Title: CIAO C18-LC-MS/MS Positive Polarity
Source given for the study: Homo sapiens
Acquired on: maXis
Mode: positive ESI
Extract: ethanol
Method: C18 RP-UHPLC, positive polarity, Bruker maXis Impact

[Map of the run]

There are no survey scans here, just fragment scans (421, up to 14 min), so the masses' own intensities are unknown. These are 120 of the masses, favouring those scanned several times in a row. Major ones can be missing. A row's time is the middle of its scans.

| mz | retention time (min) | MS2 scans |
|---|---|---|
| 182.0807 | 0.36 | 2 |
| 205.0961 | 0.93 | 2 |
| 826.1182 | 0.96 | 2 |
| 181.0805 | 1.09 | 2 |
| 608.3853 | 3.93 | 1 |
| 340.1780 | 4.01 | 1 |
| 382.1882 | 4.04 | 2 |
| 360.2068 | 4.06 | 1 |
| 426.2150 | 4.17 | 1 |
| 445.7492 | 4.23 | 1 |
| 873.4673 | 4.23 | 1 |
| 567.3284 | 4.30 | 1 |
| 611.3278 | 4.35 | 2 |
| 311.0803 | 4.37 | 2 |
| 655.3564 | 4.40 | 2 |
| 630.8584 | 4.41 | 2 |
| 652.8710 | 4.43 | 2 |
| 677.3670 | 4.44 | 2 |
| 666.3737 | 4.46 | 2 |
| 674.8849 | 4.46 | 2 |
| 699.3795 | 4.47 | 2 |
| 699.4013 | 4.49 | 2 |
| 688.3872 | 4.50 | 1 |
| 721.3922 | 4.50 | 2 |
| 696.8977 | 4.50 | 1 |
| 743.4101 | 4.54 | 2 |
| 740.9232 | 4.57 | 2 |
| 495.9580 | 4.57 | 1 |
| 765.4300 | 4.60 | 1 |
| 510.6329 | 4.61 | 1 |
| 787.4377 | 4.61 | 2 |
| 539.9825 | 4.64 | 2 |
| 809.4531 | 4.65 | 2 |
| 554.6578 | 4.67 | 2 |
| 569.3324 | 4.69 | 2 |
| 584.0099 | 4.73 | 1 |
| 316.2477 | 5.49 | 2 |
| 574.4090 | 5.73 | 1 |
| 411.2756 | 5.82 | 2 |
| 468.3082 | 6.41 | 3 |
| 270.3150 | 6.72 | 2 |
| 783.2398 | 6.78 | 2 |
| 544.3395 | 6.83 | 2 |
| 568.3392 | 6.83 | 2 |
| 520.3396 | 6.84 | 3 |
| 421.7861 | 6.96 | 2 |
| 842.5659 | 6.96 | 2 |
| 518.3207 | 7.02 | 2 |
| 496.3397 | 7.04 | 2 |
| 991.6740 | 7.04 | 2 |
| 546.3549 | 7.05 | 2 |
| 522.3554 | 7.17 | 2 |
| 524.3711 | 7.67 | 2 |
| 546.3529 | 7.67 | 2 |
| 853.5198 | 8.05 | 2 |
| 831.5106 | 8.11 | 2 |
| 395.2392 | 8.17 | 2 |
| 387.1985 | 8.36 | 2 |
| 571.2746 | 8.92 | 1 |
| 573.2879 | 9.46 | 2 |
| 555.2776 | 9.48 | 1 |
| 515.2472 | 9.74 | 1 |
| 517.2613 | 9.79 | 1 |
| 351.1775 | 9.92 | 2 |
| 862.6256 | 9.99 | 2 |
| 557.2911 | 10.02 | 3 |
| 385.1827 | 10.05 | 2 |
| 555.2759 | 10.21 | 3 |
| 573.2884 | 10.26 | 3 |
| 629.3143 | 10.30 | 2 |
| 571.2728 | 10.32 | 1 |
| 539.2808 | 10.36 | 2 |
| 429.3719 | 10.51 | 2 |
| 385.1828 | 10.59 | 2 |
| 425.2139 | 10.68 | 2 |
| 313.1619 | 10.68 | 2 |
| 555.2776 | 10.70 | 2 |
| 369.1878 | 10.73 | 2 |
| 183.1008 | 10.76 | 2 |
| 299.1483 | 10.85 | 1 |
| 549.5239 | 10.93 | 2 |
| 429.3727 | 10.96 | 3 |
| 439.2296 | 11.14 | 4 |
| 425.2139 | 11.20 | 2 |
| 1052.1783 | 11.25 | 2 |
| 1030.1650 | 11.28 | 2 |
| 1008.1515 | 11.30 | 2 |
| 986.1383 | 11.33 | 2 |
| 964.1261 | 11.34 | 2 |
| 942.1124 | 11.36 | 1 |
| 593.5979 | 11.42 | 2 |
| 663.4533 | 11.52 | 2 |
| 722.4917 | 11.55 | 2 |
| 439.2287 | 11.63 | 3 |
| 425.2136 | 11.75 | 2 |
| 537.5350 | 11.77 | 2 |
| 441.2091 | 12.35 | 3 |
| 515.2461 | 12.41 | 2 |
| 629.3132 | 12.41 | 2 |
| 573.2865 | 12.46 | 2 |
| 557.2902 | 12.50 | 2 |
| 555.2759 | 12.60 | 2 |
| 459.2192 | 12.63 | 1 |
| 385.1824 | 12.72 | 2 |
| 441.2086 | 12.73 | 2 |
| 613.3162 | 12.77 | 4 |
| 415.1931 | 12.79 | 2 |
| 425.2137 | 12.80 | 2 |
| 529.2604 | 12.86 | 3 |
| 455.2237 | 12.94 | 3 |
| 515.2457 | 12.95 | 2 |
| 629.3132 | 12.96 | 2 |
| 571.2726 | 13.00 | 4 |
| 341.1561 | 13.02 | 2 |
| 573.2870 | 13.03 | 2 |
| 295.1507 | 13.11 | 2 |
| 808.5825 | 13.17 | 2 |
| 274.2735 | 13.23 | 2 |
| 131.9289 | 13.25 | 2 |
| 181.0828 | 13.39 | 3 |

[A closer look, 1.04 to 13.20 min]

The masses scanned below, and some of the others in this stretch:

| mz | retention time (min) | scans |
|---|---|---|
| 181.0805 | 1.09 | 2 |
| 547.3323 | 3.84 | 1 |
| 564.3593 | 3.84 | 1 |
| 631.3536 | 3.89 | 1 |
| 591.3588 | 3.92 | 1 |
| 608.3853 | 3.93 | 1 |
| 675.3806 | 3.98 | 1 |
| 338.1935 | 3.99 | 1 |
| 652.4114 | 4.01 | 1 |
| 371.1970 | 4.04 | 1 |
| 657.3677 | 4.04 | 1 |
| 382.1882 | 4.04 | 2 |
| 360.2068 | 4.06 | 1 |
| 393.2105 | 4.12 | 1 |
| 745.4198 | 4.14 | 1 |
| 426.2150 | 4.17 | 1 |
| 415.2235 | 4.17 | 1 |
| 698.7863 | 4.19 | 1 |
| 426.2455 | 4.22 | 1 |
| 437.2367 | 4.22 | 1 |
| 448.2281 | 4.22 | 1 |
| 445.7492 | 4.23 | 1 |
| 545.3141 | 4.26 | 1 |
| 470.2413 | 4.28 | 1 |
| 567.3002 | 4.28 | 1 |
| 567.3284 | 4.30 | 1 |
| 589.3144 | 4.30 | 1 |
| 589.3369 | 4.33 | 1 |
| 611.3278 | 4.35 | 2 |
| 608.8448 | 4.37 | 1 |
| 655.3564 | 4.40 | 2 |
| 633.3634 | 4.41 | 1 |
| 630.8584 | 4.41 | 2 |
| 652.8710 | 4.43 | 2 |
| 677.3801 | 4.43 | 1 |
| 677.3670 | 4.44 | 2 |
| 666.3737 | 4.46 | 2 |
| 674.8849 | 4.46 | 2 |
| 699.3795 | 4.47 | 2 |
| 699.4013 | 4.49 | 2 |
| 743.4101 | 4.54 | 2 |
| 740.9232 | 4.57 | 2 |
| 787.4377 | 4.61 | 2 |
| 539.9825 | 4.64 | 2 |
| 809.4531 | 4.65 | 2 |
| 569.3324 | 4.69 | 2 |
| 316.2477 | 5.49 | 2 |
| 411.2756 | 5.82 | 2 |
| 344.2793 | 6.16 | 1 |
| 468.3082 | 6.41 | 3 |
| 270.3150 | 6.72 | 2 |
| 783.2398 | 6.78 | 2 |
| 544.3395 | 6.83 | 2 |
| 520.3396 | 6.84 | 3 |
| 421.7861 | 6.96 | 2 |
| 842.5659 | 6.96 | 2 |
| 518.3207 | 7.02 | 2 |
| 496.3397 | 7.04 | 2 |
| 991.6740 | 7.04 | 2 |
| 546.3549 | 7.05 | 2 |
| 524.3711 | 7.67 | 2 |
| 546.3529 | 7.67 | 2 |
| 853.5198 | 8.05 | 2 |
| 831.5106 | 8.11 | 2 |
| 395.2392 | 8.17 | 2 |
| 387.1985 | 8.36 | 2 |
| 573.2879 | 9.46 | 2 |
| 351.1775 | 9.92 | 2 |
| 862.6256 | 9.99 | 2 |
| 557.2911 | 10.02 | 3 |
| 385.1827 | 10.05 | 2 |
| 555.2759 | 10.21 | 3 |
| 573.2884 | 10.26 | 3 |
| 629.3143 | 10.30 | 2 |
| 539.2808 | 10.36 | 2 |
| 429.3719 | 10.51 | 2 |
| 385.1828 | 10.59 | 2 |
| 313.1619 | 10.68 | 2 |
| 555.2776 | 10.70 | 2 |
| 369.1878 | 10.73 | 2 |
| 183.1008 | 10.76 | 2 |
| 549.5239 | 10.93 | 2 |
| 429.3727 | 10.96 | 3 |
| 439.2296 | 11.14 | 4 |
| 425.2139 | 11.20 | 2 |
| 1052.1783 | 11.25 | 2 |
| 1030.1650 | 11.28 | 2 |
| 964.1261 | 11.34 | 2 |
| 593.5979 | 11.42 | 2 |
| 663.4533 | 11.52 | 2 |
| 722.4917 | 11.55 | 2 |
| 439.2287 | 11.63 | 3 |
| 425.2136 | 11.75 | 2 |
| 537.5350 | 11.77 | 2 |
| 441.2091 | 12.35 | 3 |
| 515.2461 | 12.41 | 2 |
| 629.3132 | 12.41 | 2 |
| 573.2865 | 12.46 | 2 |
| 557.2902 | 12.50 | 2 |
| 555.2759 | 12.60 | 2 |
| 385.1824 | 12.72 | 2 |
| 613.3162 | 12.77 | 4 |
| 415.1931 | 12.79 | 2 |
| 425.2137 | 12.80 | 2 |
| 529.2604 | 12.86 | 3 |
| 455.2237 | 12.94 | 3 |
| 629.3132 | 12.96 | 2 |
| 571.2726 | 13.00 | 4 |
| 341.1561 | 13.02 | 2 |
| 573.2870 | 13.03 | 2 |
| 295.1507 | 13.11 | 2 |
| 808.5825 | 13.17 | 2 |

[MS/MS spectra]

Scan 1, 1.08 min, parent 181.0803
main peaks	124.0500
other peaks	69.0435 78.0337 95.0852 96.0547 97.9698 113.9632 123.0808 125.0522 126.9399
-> Low-mass fragments fit 96.0547 C4H6N3+, 95.0852 C7H11+.

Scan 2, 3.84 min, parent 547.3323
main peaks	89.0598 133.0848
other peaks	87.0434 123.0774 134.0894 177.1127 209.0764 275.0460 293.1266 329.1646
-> The ion is C24H51O13+. This ion alone may not settle the call.
Annotated peaks:
  87.0434 C4H7O2+
  89.0598 C4H9O2+
  133.0848 C6H13O3+

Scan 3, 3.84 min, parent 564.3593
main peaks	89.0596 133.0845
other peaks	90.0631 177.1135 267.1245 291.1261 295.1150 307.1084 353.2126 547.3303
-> C24H50O13, seen as [M+NH4]+; assigned to dodecaethylene glycol, OCCOCCOCCOCCOCCOCCOCCOCCOCCOCCOCCOCCO. Likely class: Organooxygen compounds.
Ranked candidates for C24H50O13 [M+NH4]+:
  dodecaethylene glycol, OCCOCCOCCOCCOCCOCCOCCOCCOCCOCCOCCOCCO, p=0.92
  other, p=0.08
Annotated peaks:
  89.0596 C4H9O2+ (piece *CCOCCO)
  133.0845 C6H13O3+ (piece *CCOCCOCCO)
  177.1135 C11H15NO+•
  547.3303 C24H51O13+ (NH3 lost)

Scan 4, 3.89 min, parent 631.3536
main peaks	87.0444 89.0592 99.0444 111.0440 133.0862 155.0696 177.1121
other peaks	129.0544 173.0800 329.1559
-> Ion C28H55O15+, likely [M+H]+ of C28H54O15; structure open.
Ranked candidates for C28H54O15 [M+H]+:
  OCCOCCOCCOCCOCCOCCOC1COC2C(OCCOCCOCCOCCOCCO)COC12 (in silico), p=0.05
  O=C(O)CCCCC(=O)OCCOCCOCCOCCOCCOCCOCCOCCOCCOCCOCCO, p=0.04
  O=C(CCCCC(=O)OCCOCCOCCOCCOCCOCCO)OCCOCCOCCOCCOCCO (in silico), p=0.03
  other, p=0.88
Annotated peaks:
  87.0444 C4H7O2+
  89.0592 C4H9O2+
  99.0444 C5H7O2+
  111.0440 C6H7O2+
  129.0544 C6H9O3+
  133.0862 C6H13O3+
  155.0696 C8H11O3+
  173.0800 C8H13O4+
  177.1121 C8H17O4+

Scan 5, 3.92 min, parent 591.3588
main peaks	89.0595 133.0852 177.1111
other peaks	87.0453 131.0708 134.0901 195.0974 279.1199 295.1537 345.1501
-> C26H54O14, seen as [M+H]+; assigned to HO-PEG13-OH, OCCOCCOCCOCCOCCOCCOCCOCCOCCOCCOCCOCCOCCO. Likely class: Organooxygen compounds.
Ranked candidates for C26H54O14 [M+H]+:
  HO-PEG13-OH, OCCOCCOCCOCCOCCOCCOCCOCCOCCOCCOCCOCCOCCO, p=0.93
  other, p=0.07
Annotated peaks:
  89.0595 C4H9O2+ (piece *CCOCCO)
  133.0852 C6H13O3+ (piece *CCOCCOCCO)
  177.1111 C8H17O4+ (piece *CCOCCOCCOCCO)
  295.1537 C16H23O5+

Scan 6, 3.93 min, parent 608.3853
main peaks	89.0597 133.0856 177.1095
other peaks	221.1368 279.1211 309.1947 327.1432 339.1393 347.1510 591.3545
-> Appears at about the same time as scan 5, and together they fit one molecule, C26H54O14, as [M+H]+ there and [M+NH4]+ here. Likely HO-PEG13-OH, OCCOCCOCCOCCOCCOCCOCCOCCOCCOCCOCCOCCOCCO (C26H54O14, [M+NH4]+). Likely class: Organooxygen compounds.
Ranked candidates for C26H54O14 [M+NH4]+:
  HO-PEG13-OH, OCCOCCOCCOCCOCCOCCOCCOCCOCCOCCOCCOCCOCCO, p=0.70
  other, p=0.30
Annotated peaks:
  89.0597 C4H9O2+ (piece *CCOCCO)
  133.0856 C6H13O3+ (piece *CCOCCOCCO)
  221.1368 C10H21O5+ (piece *CCOCCOCCOCCOCCO)
  279.1211 C15H19O5+
  327.1432 C16H23O7+
  591.3545 C26H55O14+ (NH3 lost)

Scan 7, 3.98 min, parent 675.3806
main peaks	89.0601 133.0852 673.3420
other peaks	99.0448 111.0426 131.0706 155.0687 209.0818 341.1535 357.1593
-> Best ion formula, uncertain: C30H59O16+. A better scan would help confirm this.
Ranked candidates for C30H58O16 [M+H]+:
  O=C(O)CCCCC(=O)OCCOCCOCCOCCOCCOCCOCCOCCOCCOCCOCCOCCO, p=0.11
  COC(=O)CCOCCOCCOCCOCCOCCOCCOCCOCCOCCOCCOCCOCCC(=O)OC, p=0.03
  other, p=0.86
Annotated peaks:
  89.0601 C4H9O2+
  111.0426 C6H7O2+
  131.0706 C6H11O3+
  133.0852 C6H13O3+
  155.0687 C8H11O3+
  341.1535 C24H21O2+

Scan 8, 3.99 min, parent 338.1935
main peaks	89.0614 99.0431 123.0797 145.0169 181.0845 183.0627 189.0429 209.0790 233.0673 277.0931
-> Not annotated.

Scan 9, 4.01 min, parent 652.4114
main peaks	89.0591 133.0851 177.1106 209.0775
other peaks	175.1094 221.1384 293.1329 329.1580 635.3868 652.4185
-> Likely HO-PEG14-OH, OCCOCCOCCOCCOCCOCCOCCOCCOCCOCCOCCOCCOCCOCCO (C28H58O15, [M+NH4]+). Likely class: Organooxygen compounds.
Ranked candidates for C28H58O15 [M+NH4]+:
  HO-PEG14-OH, OCCOCCOCCOCCOCCOCCOCCOCCOCCOCCOCCOCCOCCOCCO, p=0.81
  other, p=0.19
Annotated peaks:
  89.0591 C4H9O2+ (piece *CCOCCO)
  133.0851 C6H13O3+ (piece *CCOCCOCCO)
  177.1106 C8H17O4+ (piece *CCOCCOCCOCCO)
  221.1384 C10H21O5+ (piece *CCOCCOCCOCCOCCO)
  329.1580 C16H25O7+

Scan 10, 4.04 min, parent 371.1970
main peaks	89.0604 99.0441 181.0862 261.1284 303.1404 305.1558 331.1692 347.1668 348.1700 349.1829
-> Low-mass fragments fit 99.0441 C5H7O2+.

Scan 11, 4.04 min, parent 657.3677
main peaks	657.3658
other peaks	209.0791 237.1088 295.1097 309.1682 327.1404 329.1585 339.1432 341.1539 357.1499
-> Comes out with scan 9, and together they fit one molecule, C28H58O15, as [M+NH4]+ there and [M+Na]+ here. Likely HO-PEG14-OH, OCCOCCOCCOCCOCCOCCOCCOCCOCCOCCOCCOCCOCCOCCO (C28H58O15, [M+Na]+). This ion alone may not settle the call.
Annotated peaks:
  309.1682 C17H25O5+
  329.1585 C16H25O7+
  339.1432 C17H23O7+
  657.3658 C28H58NaO15+ (precursor)

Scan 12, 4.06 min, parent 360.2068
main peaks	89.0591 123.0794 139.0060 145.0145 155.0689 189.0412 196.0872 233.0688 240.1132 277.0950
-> Low-mass fragments fit 89.0591 C4H9O2+. Possible markers: 89.0591 (polyethylene glycol unit).

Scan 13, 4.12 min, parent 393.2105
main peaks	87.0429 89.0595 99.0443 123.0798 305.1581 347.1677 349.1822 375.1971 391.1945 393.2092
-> Precursor loses C2H6O to 347.1677. Low-mass fragments fit 99.0443 C5H7O2+, 89.0595 C4H9O2+. Possible markers: 89.0595 (polyethylene glycol unit). Formula candidates: C17H30N4NaO5+, score 0.09.

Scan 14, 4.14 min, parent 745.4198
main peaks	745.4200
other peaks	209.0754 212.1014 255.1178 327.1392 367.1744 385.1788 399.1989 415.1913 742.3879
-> Best ion formula, uncertain: C32H66NaO17+. This ion alone may not settle the call.

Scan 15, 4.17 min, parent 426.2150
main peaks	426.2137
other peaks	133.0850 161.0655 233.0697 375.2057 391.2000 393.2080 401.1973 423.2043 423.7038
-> Unassigned.

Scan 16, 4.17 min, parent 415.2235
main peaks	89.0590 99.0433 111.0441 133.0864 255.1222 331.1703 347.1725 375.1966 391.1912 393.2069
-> Low-mass fragments fit 111.0441 C6H7O2+, 89.0590 C4H9O2+. Possible markers: 89.0590 (polyethylene glycol unit).

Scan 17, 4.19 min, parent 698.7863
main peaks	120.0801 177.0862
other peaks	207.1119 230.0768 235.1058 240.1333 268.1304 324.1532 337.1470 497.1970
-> Low-mass fragments fit 120.0801 C8H10N+. Possible markers: 120.0801 (phenylalanine immonium).

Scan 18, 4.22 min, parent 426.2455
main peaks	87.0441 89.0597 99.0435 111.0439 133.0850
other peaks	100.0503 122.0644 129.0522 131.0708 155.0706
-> Low-mass fragments fit 111.0439 C6H7O2+, 100.0503 C3H6N3O+, 99.0435 C5H7O2+, 89.0597 C4H9O2+, 87.0441 C4H7O2+. Possible markers: 89.0597 (polyethylene glycol unit).

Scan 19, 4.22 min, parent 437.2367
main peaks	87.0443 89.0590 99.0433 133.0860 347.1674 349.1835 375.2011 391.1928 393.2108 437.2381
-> Precursor loses C2H6O to 391.1928. Low-mass fragments fit 133.0860 C6H13O3+, 89.0590 C4H9O2+, 87.0443 C4H7O2+. Possible markers: 133.0860 (polyethylene glycol unit), 89.0590 (polyethylene glycol unit). Formula candidates: C18H38NaO10+, score 0.28; C19H34N4NaO6+, score 0.13.

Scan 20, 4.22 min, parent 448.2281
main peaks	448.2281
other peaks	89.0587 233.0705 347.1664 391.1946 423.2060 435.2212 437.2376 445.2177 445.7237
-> Low-mass fragments fit 89.0587 C4H9O2+. Possible markers: 89.0587 (polyethylene glycol unit).

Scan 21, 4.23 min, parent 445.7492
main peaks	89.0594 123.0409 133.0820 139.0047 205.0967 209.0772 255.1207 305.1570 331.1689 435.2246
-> Low-mass fragments fit 89.0594 C4H9O2+. Possible markers: 89.0594 (polyethylene glycol unit).

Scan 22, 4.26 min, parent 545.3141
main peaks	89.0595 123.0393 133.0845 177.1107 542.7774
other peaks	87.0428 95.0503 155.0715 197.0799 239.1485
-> Best ion formula, uncertain: C24H49O13+. A better scan would help confirm this.
Annotated peaks:
  87.0428 C4H7O2+
  89.0595 C4H9O2+
  133.0845 C6H13O3+
  177.1107 C8H17O4+
  239.1485 C10H23O6+

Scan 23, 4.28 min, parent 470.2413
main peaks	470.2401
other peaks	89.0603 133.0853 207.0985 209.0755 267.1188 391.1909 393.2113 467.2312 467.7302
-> Low-mass fragments fit 133.0853 C6H13O3+. Possible markers: 133.0853 (polyethylene glycol unit).

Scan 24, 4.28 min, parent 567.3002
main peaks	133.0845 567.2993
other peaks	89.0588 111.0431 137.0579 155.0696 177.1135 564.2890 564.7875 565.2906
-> Low-mass fragments fit 155.0696 C8H11O3+, 89.0588 C4H9O2+. Possible markers: 89.0588 (polyethylene glycol unit).

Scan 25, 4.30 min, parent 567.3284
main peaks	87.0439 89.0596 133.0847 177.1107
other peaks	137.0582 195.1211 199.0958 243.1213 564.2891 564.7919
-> Low-mass fragments fit 89.0596 C4H9O2+, 87.0439 C4H7O2+. Possible markers: 89.0596 (polyethylene glycol unit).

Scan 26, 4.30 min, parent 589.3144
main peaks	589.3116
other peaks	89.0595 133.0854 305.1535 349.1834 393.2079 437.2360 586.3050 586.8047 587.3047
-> Low-mass fragments fit 133.0854 C6H13O3+, 89.0595 C4H9O2+. Possible markers: 133.0854 (polyethylene glycol unit), 89.0595 (polyethylene glycol unit).

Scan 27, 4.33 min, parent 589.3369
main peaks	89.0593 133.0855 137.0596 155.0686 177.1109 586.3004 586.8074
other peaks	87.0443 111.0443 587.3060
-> Low-mass fragments fit 133.0855 C6H13O3+, 111.0443 C6H7O2+, 89.0593 C4H9O2+, 87.0443 C4H7O2+. Possible markers: 133.0855 (polyethylene glycol unit), 89.0593 (polyethylene glycol unit).

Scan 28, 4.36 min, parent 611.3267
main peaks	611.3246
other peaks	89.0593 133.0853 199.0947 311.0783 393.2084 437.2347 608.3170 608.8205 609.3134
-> Low-mass fragments fit 133.0853 C6H13O3+, 89.0593 C4H9O2+. Possible markers: 133.0853 (polyethylene glycol unit), 89.0593 (polyethylene glycol unit).

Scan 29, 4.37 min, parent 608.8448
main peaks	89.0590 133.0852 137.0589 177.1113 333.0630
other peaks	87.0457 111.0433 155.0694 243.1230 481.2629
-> Low-mass fragments fit 155.0694 C8H11O3+, 133.0852 C6H13O3+, 89.0590 C4H9O2+. Possible markers: 133.0852 (polyethylene glycol unit), 89.0590 (polyethylene glycol unit).

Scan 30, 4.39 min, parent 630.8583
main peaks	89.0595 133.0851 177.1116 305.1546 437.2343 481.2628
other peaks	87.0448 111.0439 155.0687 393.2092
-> Low-mass fragments fit 133.0851 C6H13O3+, 111.0439 C6H7O2+, 89.0595 C4H9O2+. Possible markers: 133.0851 (polyethylene glycol unit), 89.0595 (polyethylene glycol unit).

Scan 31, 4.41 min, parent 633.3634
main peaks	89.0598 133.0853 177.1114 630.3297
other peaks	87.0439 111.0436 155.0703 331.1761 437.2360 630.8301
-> Low-mass fragments fit 155.0703 C8H11O3+, 133.0853 C6H13O3+, 111.0436 C6H7O2+, 89.0598 C4H9O2+, 87.0439 C4H7O2+. Possible markers: 133.0853 (polyethylene glycol unit), 89.0598 (polyethylene glycol unit).

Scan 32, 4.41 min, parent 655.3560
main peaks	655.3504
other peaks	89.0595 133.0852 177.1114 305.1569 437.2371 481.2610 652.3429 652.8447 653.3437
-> Low-mass fragments fit 133.0852 C6H13O3+, 89.0595 C4H9O2+. Possible markers: 133.0852 (polyethylene glycol unit), 89.0595 (polyethylene glycol unit).

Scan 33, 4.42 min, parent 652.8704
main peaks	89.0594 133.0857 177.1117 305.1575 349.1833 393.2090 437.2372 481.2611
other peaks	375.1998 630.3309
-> Low-mass fragments fit 133.0857 C6H13O3+, 89.0594 C4H9O2+. Possible markers: 133.0857 (polyethylene glycol unit), 89.0594 (polyethylene glycol unit).

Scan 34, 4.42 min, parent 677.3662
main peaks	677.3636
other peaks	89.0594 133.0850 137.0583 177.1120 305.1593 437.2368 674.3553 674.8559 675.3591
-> Low-mass fragments fit 89.0594 C4H9O2+. Possible markers: 89.0594 (polyethylene glycol unit).

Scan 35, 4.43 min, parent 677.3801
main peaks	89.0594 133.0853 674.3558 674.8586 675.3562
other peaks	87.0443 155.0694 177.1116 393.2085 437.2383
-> Low-mass fragments fit 155.0694 C8H11O3+, 133.0853 C6H13O3+, 89.0594 C4H9O2+, 87.0443 C4H7O2+. Possible markers: 133.0853 (polyethylene glycol unit), 89.0594 (polyethylene glycol unit).

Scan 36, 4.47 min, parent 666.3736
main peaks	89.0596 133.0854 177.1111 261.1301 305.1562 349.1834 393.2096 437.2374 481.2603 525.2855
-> Low-mass fragments fit 133.0854 C6H13O3+, 89.0596 C4H9O2+. Possible markers: 133.0854 (polyethylene glycol unit), 89.0596 (polyethylene glycol unit).

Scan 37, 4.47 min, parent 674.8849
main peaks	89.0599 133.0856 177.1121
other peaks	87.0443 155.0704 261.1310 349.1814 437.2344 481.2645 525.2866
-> Low-mass fragments fit 133.0856 C6H13O3+, 89.0599 C4H9O2+, 87.0443 C4H7O2+. Possible markers: 133.0856 (polyethylene glycol unit), 89.0599 (polyethylene glycol unit).

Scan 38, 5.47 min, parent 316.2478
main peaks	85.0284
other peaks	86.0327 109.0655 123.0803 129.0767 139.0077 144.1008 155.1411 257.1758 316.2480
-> The ion is C17H34NO4+. Likely class: Fatty Acyls.
Annotated peaks:
  85.0284 C4H5O2+
  144.1008 C7H14NO2+
  316.2480 C17H34NO4+ (precursor)

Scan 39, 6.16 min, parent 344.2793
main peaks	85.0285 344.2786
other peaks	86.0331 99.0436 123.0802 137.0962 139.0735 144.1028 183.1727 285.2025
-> The ion is C19H38NO4+. Likely class: Fatty Acyls.
Annotated peaks:
  85.0285 C4H5O2+
  99.0436 C5H7O2+
  137.0962 C9H13O+
  183.1727 C12H23O+
  344.2786 C19H38NO4+ (precursor)

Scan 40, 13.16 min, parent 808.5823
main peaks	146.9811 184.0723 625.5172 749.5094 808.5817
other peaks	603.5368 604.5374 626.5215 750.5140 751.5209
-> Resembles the [M+Na]+ spectrum of PC 36:1 (m/z 810.5983); the precursor differs by -H2. That gives C44H84NO8P ([M+Na]+). The formula is firmer than the structure.
Annotated peaks:
  146.9811 C2H5NaO4P+
  603.5368 C42H69NO+•
  625.5172 C41H69O4+
  749.5094 C41H75NaO8P+ (C3H9N lost)
  751.5209 C41H77NaO8P+ (C3H7N lost)
  808.5817 C44H84NNaO8P+ (precursor)

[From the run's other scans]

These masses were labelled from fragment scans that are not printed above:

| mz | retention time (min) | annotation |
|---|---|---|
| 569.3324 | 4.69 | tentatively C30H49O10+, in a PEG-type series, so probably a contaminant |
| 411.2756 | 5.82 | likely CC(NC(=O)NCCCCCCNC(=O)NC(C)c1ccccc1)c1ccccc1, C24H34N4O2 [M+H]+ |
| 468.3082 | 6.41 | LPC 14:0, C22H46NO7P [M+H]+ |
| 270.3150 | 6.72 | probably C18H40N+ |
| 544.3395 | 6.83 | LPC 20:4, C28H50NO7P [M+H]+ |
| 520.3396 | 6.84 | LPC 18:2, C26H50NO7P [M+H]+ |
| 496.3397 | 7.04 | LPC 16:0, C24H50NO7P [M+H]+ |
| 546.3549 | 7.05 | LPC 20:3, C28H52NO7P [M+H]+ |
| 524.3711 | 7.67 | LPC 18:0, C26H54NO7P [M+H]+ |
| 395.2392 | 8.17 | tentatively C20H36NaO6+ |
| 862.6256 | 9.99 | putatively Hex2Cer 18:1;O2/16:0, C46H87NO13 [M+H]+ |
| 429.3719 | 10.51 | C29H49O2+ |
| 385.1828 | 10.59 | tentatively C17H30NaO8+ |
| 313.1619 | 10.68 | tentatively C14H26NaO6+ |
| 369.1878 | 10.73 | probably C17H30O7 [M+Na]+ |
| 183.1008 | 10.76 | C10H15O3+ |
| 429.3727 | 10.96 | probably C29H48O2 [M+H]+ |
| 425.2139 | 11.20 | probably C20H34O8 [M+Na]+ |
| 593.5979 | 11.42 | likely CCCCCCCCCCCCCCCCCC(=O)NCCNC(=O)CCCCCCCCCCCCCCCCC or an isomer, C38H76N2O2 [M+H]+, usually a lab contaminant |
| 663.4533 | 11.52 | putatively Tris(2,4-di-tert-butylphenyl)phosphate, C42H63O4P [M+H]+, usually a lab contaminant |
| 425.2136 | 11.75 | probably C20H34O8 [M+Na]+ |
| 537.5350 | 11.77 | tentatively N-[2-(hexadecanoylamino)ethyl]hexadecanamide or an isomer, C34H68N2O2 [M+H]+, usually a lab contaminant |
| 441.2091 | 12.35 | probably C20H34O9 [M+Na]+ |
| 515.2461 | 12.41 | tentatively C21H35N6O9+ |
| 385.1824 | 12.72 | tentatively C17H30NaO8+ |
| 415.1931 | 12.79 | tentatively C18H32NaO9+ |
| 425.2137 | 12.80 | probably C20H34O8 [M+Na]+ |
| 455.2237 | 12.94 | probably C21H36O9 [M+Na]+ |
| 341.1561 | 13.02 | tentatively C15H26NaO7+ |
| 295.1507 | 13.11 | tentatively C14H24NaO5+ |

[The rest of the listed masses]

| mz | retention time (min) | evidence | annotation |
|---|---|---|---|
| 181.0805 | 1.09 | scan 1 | unknown |
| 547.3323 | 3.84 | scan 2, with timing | probably [M+H]+ of the molecule that gives 564.3593 (dodecaethylene glycol), usually a lab contaminant |
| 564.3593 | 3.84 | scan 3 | dodecaethylene glycol, C24H50O13 [M+NH4]+, usually a lab contaminant |
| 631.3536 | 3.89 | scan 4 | probably C28H54O15 [M+H]+ |
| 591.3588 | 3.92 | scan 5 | HO-PEG13-OH, C26H54O14 [M+H]+, usually a lab contaminant |
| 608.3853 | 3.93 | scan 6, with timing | probably [M+NH4]+ of the molecule that gives 591.3588 (HO-PEG13-OH), usually a lab contaminant |
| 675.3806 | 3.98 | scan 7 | tentatively C30H59O16+ |
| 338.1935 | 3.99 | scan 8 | unknown |
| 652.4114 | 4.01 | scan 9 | likely HO-PEG14-OH, C28H58O15 [M+NH4]+, usually a lab contaminant |
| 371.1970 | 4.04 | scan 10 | unknown |
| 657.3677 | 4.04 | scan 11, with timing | probably [M+Na]+ of the molecule that gives 652.4114 (likely HO-PEG14-OH), usually a lab contaminant |
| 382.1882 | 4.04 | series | probably a PEG-type polymer or detergent, in a series with steps of C2H4O |
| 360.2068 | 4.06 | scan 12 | unknown |
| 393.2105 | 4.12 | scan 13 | unknown |
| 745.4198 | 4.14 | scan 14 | tentatively C32H66NaO17+ |
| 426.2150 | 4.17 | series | probably a PEG-type polymer or detergent, in a series with steps of C2H4O |
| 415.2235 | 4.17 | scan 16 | unknown |
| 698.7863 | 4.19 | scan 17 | unknown |
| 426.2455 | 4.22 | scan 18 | unknown |
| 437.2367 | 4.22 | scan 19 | unknown |
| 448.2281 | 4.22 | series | probably a PEG-type polymer or detergent, in a series with steps of C2H4O |
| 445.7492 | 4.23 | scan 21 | unknown |
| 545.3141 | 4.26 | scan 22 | tentatively C24H49O13+ |
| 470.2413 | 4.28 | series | probably a PEG-type polymer or detergent, in a series with steps of C2H4O |
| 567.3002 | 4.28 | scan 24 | unknown |
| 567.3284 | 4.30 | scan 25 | unknown |
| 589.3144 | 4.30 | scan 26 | unknown |
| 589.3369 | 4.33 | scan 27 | unknown |
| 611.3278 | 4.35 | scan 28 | unknown |
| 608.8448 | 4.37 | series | probably a PEG-type polymer or detergent, in a series with steps of C2H4O |
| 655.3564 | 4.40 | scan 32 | unknown |
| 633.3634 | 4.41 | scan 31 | unknown |
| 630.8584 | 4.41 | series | probably a PEG-type polymer or detergent, in a series with steps of C2H4O |
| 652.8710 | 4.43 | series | probably a PEG-type polymer or detergent, in a series with steps of C2H4O |
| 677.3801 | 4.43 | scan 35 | unknown |
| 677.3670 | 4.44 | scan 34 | unknown |
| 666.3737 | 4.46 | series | probably a PEG-type polymer or detergent, in a series with steps of C2H4O |
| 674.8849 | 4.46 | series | probably a PEG-type polymer or detergent, in a series with steps of C2H4O |
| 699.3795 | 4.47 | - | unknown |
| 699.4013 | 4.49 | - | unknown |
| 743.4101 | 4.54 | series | probably a PEG-type polymer or detergent, in a series with steps of C2H4O |
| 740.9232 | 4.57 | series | probably a PEG-type polymer or detergent, in a series with steps of C2H4O |
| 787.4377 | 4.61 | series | probably a PEG-type polymer or detergent, in a series with steps of C2H4O |
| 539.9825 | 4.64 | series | probably a PEG-type polymer or detergent, in a series with steps of C2H4O |
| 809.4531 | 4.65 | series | probably a PEG-type polymer or detergent, in a series with steps of C2H4O |
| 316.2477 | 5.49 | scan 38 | C17H34NO4+ |
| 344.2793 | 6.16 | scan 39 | C19H38NO4+ |
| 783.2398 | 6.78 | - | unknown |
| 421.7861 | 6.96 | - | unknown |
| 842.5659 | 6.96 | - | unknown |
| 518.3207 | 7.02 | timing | probably [M+Na]+ of the molecule that gives 496.3397 (LPC 16:0) |
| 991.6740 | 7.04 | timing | probably [2M+H]+ of the molecule that gives 496.3397 (LPC 16:0) |
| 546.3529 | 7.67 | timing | probably [M+Na]+ of the molecule that gives 524.3711 (LPC 18:0) |
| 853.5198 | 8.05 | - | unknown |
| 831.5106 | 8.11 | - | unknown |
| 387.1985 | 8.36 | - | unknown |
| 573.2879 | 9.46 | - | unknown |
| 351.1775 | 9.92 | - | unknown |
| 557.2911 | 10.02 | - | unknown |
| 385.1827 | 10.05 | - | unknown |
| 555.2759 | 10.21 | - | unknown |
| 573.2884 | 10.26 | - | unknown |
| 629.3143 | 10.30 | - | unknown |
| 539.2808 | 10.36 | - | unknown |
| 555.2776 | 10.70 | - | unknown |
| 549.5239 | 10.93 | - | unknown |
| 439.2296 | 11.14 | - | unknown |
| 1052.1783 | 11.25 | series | probably a PEG-type polymer or detergent, in a series with steps of C2H4O |
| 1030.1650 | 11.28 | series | probably a PEG-type polymer or detergent, in a series with steps of C2H4O |
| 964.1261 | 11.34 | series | probably a PEG-type polymer or detergent, in a series with steps of C2H4O |
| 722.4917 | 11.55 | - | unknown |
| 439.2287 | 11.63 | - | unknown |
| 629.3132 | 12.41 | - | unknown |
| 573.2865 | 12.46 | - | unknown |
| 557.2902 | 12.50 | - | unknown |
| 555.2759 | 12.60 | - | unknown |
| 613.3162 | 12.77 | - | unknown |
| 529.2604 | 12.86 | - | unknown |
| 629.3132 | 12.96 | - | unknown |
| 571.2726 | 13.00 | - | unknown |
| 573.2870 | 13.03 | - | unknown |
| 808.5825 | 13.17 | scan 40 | probably C44H84NO8P [M+Na]+ |

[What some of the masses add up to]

- At 3.84 min, 2 masses probably come from one molecule, dodecaethylene glycol (C24H50O13), usually a lab contaminant: 564.3593 [M+NH4]+ and 547.3323 [M+H]+.
- At 3.92 min, 2 masses probably come from one molecule, HO-PEG13-OH (C26H54O14), usually a lab contaminant: 591.3588 [M+H]+ and 608.3853 [M+NH4]+.
- At 4.01 min, 2 masses probably come from one molecule, likely HO-PEG14-OH (C28H58O15), usually a lab contaminant: 652.4114 [M+NH4]+ and 657.3677 [M+Na]+.
- At 7.04 min, 3 masses probably come from one molecule, LPC 16:0 (C24H50NO7P): 496.3397 [M+H]+, 518.3207 [M+Na]+ and 991.6740 [2M+H]+.
- At 7.67 min, 2 masses probably come from one molecule, LPC 18:0 (C26H54NO7P): 524.3711 [M+H]+ and 546.3529 [M+Na]+.